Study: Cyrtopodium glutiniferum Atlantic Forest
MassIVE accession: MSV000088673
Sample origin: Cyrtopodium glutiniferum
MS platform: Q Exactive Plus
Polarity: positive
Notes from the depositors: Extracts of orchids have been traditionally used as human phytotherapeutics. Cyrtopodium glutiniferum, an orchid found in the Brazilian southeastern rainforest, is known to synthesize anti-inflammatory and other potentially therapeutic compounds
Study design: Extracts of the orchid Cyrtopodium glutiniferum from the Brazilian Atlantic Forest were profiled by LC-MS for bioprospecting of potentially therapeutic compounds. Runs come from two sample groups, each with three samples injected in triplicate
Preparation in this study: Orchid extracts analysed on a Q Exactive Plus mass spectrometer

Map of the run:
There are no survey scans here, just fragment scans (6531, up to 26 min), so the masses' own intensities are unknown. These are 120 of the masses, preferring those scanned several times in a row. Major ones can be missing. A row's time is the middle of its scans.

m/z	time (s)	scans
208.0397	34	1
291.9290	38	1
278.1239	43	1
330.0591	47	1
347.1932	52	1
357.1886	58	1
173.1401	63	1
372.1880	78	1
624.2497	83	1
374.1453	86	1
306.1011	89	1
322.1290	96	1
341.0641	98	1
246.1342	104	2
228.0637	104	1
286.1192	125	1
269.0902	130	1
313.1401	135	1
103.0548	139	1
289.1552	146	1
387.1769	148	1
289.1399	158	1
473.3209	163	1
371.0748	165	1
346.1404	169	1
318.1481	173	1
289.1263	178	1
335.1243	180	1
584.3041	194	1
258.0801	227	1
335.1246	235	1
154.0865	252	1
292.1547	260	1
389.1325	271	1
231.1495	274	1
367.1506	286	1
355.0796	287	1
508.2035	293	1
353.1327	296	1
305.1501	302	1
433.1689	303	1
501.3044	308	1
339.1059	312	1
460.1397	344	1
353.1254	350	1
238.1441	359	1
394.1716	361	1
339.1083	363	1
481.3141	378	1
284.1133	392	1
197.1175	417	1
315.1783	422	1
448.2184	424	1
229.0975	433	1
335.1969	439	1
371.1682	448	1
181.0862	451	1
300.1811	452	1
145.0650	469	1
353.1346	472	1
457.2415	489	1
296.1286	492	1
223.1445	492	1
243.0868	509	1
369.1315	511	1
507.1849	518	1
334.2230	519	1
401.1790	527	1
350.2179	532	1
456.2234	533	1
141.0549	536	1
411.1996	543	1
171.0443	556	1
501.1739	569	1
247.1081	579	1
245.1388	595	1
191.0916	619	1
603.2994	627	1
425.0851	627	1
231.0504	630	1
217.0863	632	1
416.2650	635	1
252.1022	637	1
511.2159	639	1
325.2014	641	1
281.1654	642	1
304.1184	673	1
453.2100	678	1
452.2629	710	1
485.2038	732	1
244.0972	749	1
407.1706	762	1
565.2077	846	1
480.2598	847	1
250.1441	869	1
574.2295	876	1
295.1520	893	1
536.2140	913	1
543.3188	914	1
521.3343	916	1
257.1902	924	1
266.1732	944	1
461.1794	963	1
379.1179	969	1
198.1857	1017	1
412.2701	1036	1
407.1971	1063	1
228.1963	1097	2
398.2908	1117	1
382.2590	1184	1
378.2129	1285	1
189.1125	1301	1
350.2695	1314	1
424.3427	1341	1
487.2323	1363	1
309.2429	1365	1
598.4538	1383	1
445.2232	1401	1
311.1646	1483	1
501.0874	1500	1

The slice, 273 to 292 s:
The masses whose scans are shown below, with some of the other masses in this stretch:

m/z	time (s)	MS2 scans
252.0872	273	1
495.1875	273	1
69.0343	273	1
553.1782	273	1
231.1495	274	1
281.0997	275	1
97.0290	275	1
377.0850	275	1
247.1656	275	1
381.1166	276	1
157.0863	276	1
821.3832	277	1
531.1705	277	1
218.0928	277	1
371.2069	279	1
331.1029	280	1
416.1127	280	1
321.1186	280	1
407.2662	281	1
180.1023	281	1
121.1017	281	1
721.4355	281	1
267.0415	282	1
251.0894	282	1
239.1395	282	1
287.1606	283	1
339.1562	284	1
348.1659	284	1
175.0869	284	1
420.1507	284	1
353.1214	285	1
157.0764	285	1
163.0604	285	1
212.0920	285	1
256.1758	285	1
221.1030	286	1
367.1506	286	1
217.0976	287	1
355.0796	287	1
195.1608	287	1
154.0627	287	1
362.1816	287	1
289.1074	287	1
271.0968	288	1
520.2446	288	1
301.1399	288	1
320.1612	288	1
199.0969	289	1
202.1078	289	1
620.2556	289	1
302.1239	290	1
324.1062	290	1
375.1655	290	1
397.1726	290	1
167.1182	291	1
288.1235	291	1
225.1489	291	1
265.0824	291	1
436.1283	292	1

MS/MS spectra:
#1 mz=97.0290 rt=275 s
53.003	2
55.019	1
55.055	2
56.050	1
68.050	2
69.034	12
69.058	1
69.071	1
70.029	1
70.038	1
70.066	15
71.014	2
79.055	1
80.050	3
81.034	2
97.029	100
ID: Mass differences fit CO to 69.034. Low-mass fragments fit 81.034 C5H5O+, 71.014 C3H3O2+, 69.034 C4H5O+. No confident formula. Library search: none.

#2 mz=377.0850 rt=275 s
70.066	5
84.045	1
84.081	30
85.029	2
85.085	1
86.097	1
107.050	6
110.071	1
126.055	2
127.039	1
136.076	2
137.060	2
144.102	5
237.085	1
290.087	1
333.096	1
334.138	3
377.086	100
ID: Low-mass fragments fit 144.102 C7H14NO2+, 136.076 C8H10NO+, 126.055 C6H8NO2+, 107.050 C7H7O+, 85.029 C4H5O2+, 84.081 C5H10N+, 70.066 C4H8N+. Commonly read as 84.081 (lysine or pipecolate immonium), 70.066 (proline immonium), though other structures fit. No confident formula. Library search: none.

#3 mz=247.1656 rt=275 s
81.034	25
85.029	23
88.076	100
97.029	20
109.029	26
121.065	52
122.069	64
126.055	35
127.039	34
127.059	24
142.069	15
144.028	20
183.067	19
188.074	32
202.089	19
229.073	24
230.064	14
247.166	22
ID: Low-mass fragments fit 97.029 C5H5O2+, 88.076 C4H10NO+, 85.029 C4H5O2+, 81.034 C5H5O+. No confident formula. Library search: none.

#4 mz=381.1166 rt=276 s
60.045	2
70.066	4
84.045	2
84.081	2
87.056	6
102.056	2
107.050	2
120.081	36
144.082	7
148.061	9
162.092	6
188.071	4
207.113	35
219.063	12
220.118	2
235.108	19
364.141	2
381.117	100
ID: Mass differences fit C6H10O5 to 219.063. Low-mass fragments fit 144.082 C10H10N+, 120.081 C8H10N+, 107.050 C7H7O+, 87.056 C3H7N2O+, 84.081 C5H10N+, 70.066 C4H8N+. Commonly read as 120.081 (phenylalanine immonium), though other structures fit. Tentative formulas, best first: C14H17N6O7+ 0.08. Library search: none.

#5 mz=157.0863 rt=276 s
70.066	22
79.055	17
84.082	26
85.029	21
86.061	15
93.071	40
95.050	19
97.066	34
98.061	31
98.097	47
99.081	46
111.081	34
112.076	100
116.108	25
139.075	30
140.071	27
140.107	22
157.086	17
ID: Mass differences fit H2O to 139.075, CH2O2 to 111.081, C2H4O2 to 97.066, CH2O2 + H2O to 93.071. Low-mass fragments fit 112.076 C6H10NO+, 111.081 C7H11O+, 99.081 C6H11O+, 98.061 C5H8NO+, 97.066 C6H9O+, 95.050 C6H7O+, 93.071 C7H9+, 86.061 C4H8NO+, 85.029 C4H5O2+, 84.082 C5H10N+, 79.055 C6H7+. Commonly read as 84.082 (lysine or pipecolate immonium), though other structures fit. No confident formula. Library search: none.

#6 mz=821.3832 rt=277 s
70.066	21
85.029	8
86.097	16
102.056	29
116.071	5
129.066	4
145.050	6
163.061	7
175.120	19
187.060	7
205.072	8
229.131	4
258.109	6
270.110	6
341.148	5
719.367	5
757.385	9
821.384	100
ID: Low-mass fragments fit 163.061 C6H11O5+, 145.050 C6H9O4+, 129.066 C5H9N2O2+, 102.056 C4H8NO2+, 86.097 C5H12N+, 85.029 C4H5O2+, 70.066 C4H8N+. Commonly read as 163.061 (hexose oxonium), 86.097 (leucine or isoleucine immonium), 70.066 (proline immonium), though other structures fit. No confident formula. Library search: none.

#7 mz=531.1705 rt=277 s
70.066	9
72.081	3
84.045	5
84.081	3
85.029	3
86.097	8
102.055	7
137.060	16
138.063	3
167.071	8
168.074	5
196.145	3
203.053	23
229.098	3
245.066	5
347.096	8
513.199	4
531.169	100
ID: Low-mass fragments fit 102.055 C4H8NO2+, 86.097 C5H12N+, 85.029 C4H5O2+, 84.081 C5H10N+, 84.045 C4H6NO+, 72.081 C4H10N+, 70.066 C4H8N+. Commonly read as 86.097 (leucine or isoleucine immonium), 84.045 (glutamate or glutamine fragment), 70.066 (proline immonium), though other structures fit. No confident formula. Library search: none.

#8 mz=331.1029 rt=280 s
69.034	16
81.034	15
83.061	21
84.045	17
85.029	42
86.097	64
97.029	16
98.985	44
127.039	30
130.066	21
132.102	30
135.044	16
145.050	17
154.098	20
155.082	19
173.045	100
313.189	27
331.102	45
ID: Low-mass fragments fit 155.082 C7H11N2O2+, 154.098 C7H12N3O+, 145.050 C6H9O4+, 130.066 C9H8N+, 127.039 C6H7O3+, 97.029 C5H5O2+, 86.097 C5H12N+, 85.029 C4H5O2+, 84.045 C4H6NO+, 83.061 C4H7N2+, 81.034 C5H5O+. Commonly read as 130.066 (indole methylene), 86.097 (leucine or isoleucine immonium), 84.045 (glutamate or glutamine fragment), though other structures fit. No confident formula. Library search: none.

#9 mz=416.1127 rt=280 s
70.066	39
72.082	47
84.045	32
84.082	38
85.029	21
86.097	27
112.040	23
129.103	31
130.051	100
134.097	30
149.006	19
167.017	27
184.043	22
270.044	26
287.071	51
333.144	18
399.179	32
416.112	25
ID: Tentatively Glut-bsq conjugate, NC(CCC(=O)NC(CSc1cc(O)ccc1O)C(=O)NCC(=O)O)C(=O)O or a related isomer (C16H21N3O8S, [M+H]+). Likely class: Carboxylic acids and derivatives.
Assigned peaks: 416.112 = C16H22N3O8S+ precursor | 287.071 = C11H15N2O5S+ | 270.044 = C11H12NO5S+ | 184.043 = C8H10NO2S+ | 167.017 = C8H7O2S+ | 149.006 = C8H5OS+ | 134.097 = C9H12N+ | 130.051 = C5H8NO3+ | 129.103 = C6H13N2O+ | 112.040 = C5H6NO2+ | 86.097 = C5H12N+ | 85.029 = C4H5O2+ | 84.082 = C5H10N+ | 84.045 = C4H6NO+ | 72.082 = C4H10N+ | 70.066 = C4H8N+
Chance of each structure for C16H21N3O8S [M+H]+: 37% Glut-bsq conjugate, NC(CCC(=O)NC(CSc1cc(O)ccc1O)C(=O)NCC(=O)O)C(=O)O | 4% NC(CCC(=O)NC(CSc1ccc(O)c(O)c1)C(=O)NCC(=O)O)C(=O)O (in silico) | 59% none of these

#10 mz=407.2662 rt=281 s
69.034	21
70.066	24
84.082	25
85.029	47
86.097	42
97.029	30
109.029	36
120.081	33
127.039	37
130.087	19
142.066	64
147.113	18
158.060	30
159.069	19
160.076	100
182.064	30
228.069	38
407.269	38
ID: Low-mass fragments fit 160.076 C10H10NO+, 158.060 C10H8NO+, 142.066 C10H8N+, 130.087 C6H12NO2+, 127.039 C6H7O3+, 120.081 C8H10N+, 109.029 C6H5O2+, 97.029 C5H5O2+, 86.097 C5H12N+, 85.029 C4H5O2+, 84.082 C5H10N+, 70.066 C4H8N+. Commonly read as 120.081 (phenylalanine immonium), 86.097 (leucine or isoleucine immonium), 84.082 (lysine or pipecolate immonium), though other structures fit. Tentative formulas, best first: C21H35N4O4+ 0.38. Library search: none.

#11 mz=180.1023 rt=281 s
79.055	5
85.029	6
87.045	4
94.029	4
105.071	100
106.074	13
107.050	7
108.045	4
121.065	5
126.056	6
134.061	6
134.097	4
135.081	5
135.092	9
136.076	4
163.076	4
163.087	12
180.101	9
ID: Composition C10H14NO2+; not identified further.
Assigned peaks: 180.101 = C10H14NO2+ precursor | 136.076 = C8H10NO+ loss of C2H4O | 135.081 = C9H11O+ loss of CH3NO | 134.061 = C8H8NO+ loss of C2H6O | 126.056 = C6H8NO2+ loss of C4H6 | 121.065 = C8H9O+ loss of C2H5NO | 108.045 = C6H6NO+ loss of C4H8O | 107.050 = C7H7O+ loss of C3H7NO | 105.071 = C8H9+ loss of C2H5NO2 | 94.029 = C5H4NO+ loss of C5H10O | 85.029 = C4H5O2+ loss of C6H9N | 79.055 = C6H7+

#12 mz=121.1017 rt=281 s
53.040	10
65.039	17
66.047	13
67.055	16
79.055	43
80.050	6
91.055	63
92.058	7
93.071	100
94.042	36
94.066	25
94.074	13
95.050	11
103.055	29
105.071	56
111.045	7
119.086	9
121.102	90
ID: Composition C9H13+; not identified further.
Assigned peaks: 121.102 = C9H13+ precursor | 105.071 = C8H9+ loss of CH4 | 93.071 = C7H9+ loss of C2H4 | 91.055 = C7H7+ loss of C2H6 | 79.055 = C6H7+ loss of C3H6 | 67.055 = C5H7+ loss of C4H6 | 65.039 = C5H5+ loss of C4H8 | 53.040 = C4H5+ loss of C5H8

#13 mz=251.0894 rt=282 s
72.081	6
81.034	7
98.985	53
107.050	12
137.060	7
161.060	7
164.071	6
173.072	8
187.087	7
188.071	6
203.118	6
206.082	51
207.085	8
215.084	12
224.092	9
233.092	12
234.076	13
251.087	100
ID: Low-mass fragments fit 137.060 C8H9O2+, 107.050 C7H7O+, 81.034 C5H5O+, 72.081 C4H10N+. No confident formula. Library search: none.

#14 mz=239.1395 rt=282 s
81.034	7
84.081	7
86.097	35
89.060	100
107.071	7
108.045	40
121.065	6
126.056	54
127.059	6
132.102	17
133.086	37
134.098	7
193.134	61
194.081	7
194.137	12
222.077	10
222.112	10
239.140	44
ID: Composition C12H19N2O3+; not identified further. Likely class: Carboxylic acids and derivatives.
Assigned peaks: 239.140 = C12H19N2O3+ precursor | 193.134 = C11H17N2O+ loss of CH2O2 | 134.098 = C9H12N+ | 132.102 = C6H14NO2+ | 126.056 = C6H8NO2+ | 121.065 = C8H9O+ | 108.045 = C6H6NO+ | 107.071 = C4H11O3+ | 86.097 = C5H12N+ | 84.081 = C5H10N+ | 81.034 = C5H5O+

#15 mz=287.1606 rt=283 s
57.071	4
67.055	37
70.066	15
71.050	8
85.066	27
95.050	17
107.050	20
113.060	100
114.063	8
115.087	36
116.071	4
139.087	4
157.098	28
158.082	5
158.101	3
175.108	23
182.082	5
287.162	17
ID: Likely formula C13H22N2O5 ([M+H]+, ion C13H23N2O5+). Likely class: Carboxylic acids and derivatives.
Assigned peaks: 287.162 = C13H23N2O5+ precursor | 182.082 = C9H12NO3+ | 175.108 = C7H15N2O3+ | 158.082 = C7H12NO3+ | 157.098 = C7H13N2O2+ | 116.071 = C5H10NO2+ | 115.087 = C5H11N2O+ | 113.060 = C6H9O2+ | 107.050 = C7H7O+ | 95.050 = C6H7O+ | 85.066 = C5H9O+ | 71.050 = C4H7O+ | 70.066 = C4H8N+ | 67.055 = C5H7+ | 57.071 = C4H9+
Chance of each structure for C13H22N2O5 [M+H]+: 7% CC(=O)NC(CCCNC(=O)C=C(C)CCO)C(=O)O (in silico) | 3% CC(=O)NC(C=O)CCCN(O)C(=O)C=C(C)CCO (in silico) | 90% none of these

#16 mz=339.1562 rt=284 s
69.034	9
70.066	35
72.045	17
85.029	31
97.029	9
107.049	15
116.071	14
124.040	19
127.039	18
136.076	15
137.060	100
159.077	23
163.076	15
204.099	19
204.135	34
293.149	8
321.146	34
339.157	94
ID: Composition C16H23N2O6+; not identified further.
Assigned peaks: 339.157 = C16H23N2O6+ precursor | 321.146 = C16H21N2O5+ loss of H2O | 163.076 = C10H11O2+ | 159.077 = C6H11N2O3+ | 137.060 = C8H9O2+ | 136.076 = C8H10NO+ | 127.039 = C6H7O3+ | 124.040 = C6H6NO2+ | 116.071 = C5H10NO2+ | 107.049 = C7H7O+ | 97.029 = C5H5O2+ | 85.029 = C4H5O2+ | 72.045 = C3H6NO+ | 70.066 = C4H8N+ | 69.034 = C4H5O+

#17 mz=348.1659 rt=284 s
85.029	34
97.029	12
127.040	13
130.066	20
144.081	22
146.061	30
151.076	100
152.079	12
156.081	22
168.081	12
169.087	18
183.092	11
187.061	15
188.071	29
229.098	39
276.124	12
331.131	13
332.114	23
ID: Composition C15H26NO8+; not identified further.
Assigned peaks: 276.124 = C15H18NO4+ | 188.071 = C11H10NO2+ | 187.061 = C8H11O5+ | 169.087 = C9H13O3+ | 168.081 = C12H10N+ | 156.081 = C11H10N+ | 151.076 = C9H11O2+ | 127.040 = C6H7O3+ | 97.029 = C5H5O2+ | 85.029 = C4H5O2+

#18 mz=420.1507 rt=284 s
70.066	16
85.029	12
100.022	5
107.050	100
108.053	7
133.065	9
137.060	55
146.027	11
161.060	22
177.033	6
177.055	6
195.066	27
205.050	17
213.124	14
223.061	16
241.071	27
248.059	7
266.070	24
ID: Likely formula C17H22O11 ([M+NH4]+, ion C17H26NO11+).
Assigned peaks: 241.071 = C11H13O6+ | 223.061 = C11H11O5+ | 205.050 = C11H9O4+ | 195.066 = C10H11O4+ | 177.055 = C10H9O3+ | 161.060 = C10H9O2+ | 137.060 = C8H9O2+ | 133.065 = C9H9O+ | 107.050 = C7H7O+ | 85.029 = C4H5O2+

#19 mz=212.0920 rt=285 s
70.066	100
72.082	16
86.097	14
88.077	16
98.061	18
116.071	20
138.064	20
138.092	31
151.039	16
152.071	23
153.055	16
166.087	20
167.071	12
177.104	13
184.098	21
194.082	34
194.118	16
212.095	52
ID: Mass differences fit H2O to 194.082, CO to 184.098, C2H4O2 to 152.071, C2H2O3 to 138.092. Low-mass fragments fit 153.055 C8H9O3+, 152.071 C8H10NO2+, 151.039 C8H7O3+, 138.092 C8H12NO+, 116.071 C5H10NO2+, 98.061 C5H8NO+, 88.077 C4H10NO+, 86.097 C5H12N+, 72.082 C4H10N+. No confident formula. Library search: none.

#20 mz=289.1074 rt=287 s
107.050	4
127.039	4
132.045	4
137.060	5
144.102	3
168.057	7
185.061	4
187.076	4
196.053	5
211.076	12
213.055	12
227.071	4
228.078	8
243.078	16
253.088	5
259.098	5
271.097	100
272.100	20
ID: Likely formula C16H16O5 ([M+H]+, ion C16H17O5+).
Assigned peaks: 271.097 = C16H15O4+ loss of H2O | 259.098 = C15H15O4+ loss of CH2O | 253.088 = C16H13O3+ loss of 2 H2O | 213.055 = C13H9O3+ loss of C3H8O2 | 211.076 = C14H11O2+ loss of C2H6O3 | 187.076 = C12H11O2+ | 185.061 = C12H9O2+ | 137.060 = C8H9O2+ | 127.039 = C6H7O3+

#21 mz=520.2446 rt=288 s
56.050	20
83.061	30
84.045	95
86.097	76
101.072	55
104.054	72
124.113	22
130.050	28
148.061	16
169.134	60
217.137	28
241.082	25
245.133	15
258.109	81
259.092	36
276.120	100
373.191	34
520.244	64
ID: Likely formula C21H37N5O8S ([M+H]+, ion C21H38N5O8S+). Likely class: Polypeptides.
Assigned peaks: 520.244 = C21H38N5O8S+ precursor | 276.120 = C10H18N3O6+ | 259.092 = C14H15N2OS+ | 258.109 = C10H16N3O5+ | 245.133 = C11H21N2O2S+ | 241.082 = C10H13N2O5+ | 217.137 = C10H21N2OS+ | 169.134 = C9H17N2O+ | 148.061 = C5H10NO4+ | 130.050 = C5H8NO3+ | 124.113 = C8H14N+ | 104.054 = C4H10NS+ | 101.072 = C4H9N2O+ | 86.097 = C5H12N+ | 84.045 = C4H6NO+ | 83.061 = C4H7N2+ | 56.050 = C3H6N+
Chance of each structure for C21H37N5O8S [M+H]+: 13% CCC(C)C(N)C(=O)NC(CCSC)C(=O)NC(CCC(N)=O)C(=O)NC(CCC(=O)O)C(=O)O (in silico) | 87% none of these

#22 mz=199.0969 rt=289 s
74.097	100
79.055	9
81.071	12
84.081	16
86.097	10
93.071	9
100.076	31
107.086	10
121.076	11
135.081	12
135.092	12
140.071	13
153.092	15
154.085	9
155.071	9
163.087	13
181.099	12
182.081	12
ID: Mass differences fit CH2O2 to 153.092, CH2O2 + H2O to 135.081. Low-mass fragments fit 155.071 C8H11O3+, 140.071 C7H10NO2+, 135.092 C8H11N2+, 135.081 C9H11O+, 121.076 C7H9N2+, 107.086 C8H11+, 93.071 C7H9+, 81.071 C6H9+, 79.055 C6H7+. No confident formula. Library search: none.

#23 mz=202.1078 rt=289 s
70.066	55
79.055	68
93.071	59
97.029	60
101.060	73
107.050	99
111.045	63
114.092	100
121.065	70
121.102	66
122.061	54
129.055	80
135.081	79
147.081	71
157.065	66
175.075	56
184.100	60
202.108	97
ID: Composition C9H16NO4+; not identified further.
Assigned peaks: 202.108 = C9H16NO4+ precursor | 129.055 = C6H9O3+ loss of C3H7NO | 122.061 = C7H8NO+ | 121.065 = C8H9O+ | 114.092 = C6H12NO+ loss of C3H4O3 | 111.045 = C6H7O2+ loss of C3H9NO2 | 107.050 = C7H7O+ | 101.060 = C5H9O2+ | 97.029 = C5H5O2+ | 93.071 = C7H9+ | 79.055 = C6H7+ | 70.066 = C4H8N+

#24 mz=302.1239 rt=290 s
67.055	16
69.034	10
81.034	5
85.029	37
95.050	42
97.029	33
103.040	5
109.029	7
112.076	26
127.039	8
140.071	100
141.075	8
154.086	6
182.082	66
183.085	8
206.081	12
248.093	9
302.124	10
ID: Composition C13H20NO7+; not identified further.
Assigned peaks: 302.124 = C13H20NO7+ precursor | 248.093 = C13H14NO4+ loss of 3 H2O | 206.081 = C11H12NO3+ | 182.082 = C9H12NO3+ | 154.086 = C8H12NO2+ | 140.071 = C7H10NO2+ | 127.039 = C6H7O3+ | 112.076 = C6H10NO+ | 109.029 = C6H5O2+ | 103.040 = C4H7O3+ | 97.029 = C5H5O2+ | 95.050 = C6H7O+ | 85.029 = C4H5O2+ | 81.034 = C5H5O+ | 69.034 = C4H5O+ | 67.055 = C5H7+

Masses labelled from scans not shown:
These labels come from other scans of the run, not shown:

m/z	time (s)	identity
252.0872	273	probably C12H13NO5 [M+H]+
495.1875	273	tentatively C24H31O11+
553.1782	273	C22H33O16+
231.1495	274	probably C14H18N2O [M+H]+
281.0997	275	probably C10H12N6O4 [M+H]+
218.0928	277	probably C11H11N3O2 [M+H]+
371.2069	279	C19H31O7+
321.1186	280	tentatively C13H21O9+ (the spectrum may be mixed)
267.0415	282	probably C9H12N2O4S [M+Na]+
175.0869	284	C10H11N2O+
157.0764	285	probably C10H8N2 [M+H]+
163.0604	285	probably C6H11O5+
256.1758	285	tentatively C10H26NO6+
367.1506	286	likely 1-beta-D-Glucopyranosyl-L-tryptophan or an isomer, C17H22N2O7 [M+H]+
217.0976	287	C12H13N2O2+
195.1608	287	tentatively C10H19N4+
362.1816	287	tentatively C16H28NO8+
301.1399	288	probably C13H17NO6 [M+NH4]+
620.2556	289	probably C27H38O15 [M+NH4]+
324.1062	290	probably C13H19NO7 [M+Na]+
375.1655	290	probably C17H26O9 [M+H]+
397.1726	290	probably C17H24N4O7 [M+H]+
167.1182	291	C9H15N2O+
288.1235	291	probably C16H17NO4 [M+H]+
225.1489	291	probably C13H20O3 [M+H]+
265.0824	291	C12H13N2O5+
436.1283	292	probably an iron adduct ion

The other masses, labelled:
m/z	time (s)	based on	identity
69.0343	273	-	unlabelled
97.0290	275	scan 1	unlabelled
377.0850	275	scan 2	unlabelled
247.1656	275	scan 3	unlabelled
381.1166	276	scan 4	unlabelled
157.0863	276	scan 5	unlabelled
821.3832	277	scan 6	unlabelled
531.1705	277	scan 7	unlabelled
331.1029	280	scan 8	unlabelled
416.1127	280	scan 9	tentatively Glut-bsq conjugate or an isomer, C16H21N3O8S [M+H]+
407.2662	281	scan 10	unlabelled
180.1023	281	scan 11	C10H14NO2+
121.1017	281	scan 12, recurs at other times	C9H13+ (perhaps background, or a peak's tail)
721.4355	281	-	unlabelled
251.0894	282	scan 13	unlabelled
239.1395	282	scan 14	C12H19N2O3+
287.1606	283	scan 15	probably C13H22N2O5 [M+H]+
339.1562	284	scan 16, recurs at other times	C16H23N2O6+ (perhaps background, or a peak's tail)
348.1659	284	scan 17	C15H26NO8+
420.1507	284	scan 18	probably C17H22O11 [M+NH4]+
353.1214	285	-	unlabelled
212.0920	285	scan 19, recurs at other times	unlabelled (perhaps background, or a peak's tail)
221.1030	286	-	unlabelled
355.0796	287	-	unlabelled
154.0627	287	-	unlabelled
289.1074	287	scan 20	probably C16H16O5 [M+H]+
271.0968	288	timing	probably [M+H-H2O]+ of the molecule that gives 289.1074 (C16H16O5)
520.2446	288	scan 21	probably C21H37N5O8S [M+H]+
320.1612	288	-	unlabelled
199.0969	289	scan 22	unlabelled
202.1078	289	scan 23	C9H16NO4+
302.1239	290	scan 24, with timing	probably [M+H]+ of the molecule that gives 324.1062 (C13H19NO7)

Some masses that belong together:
- At 287 s, 2 masses probably come from one molecule, C16H16O5: 289.1074 [M+H]+ and 271.0968 [M+H-H2O]+.
- At 290 s, 2 masses probably come from one molecule, C13H19NO7: 324.1062 [M+Na]+ and 302.1239 [M+H]+.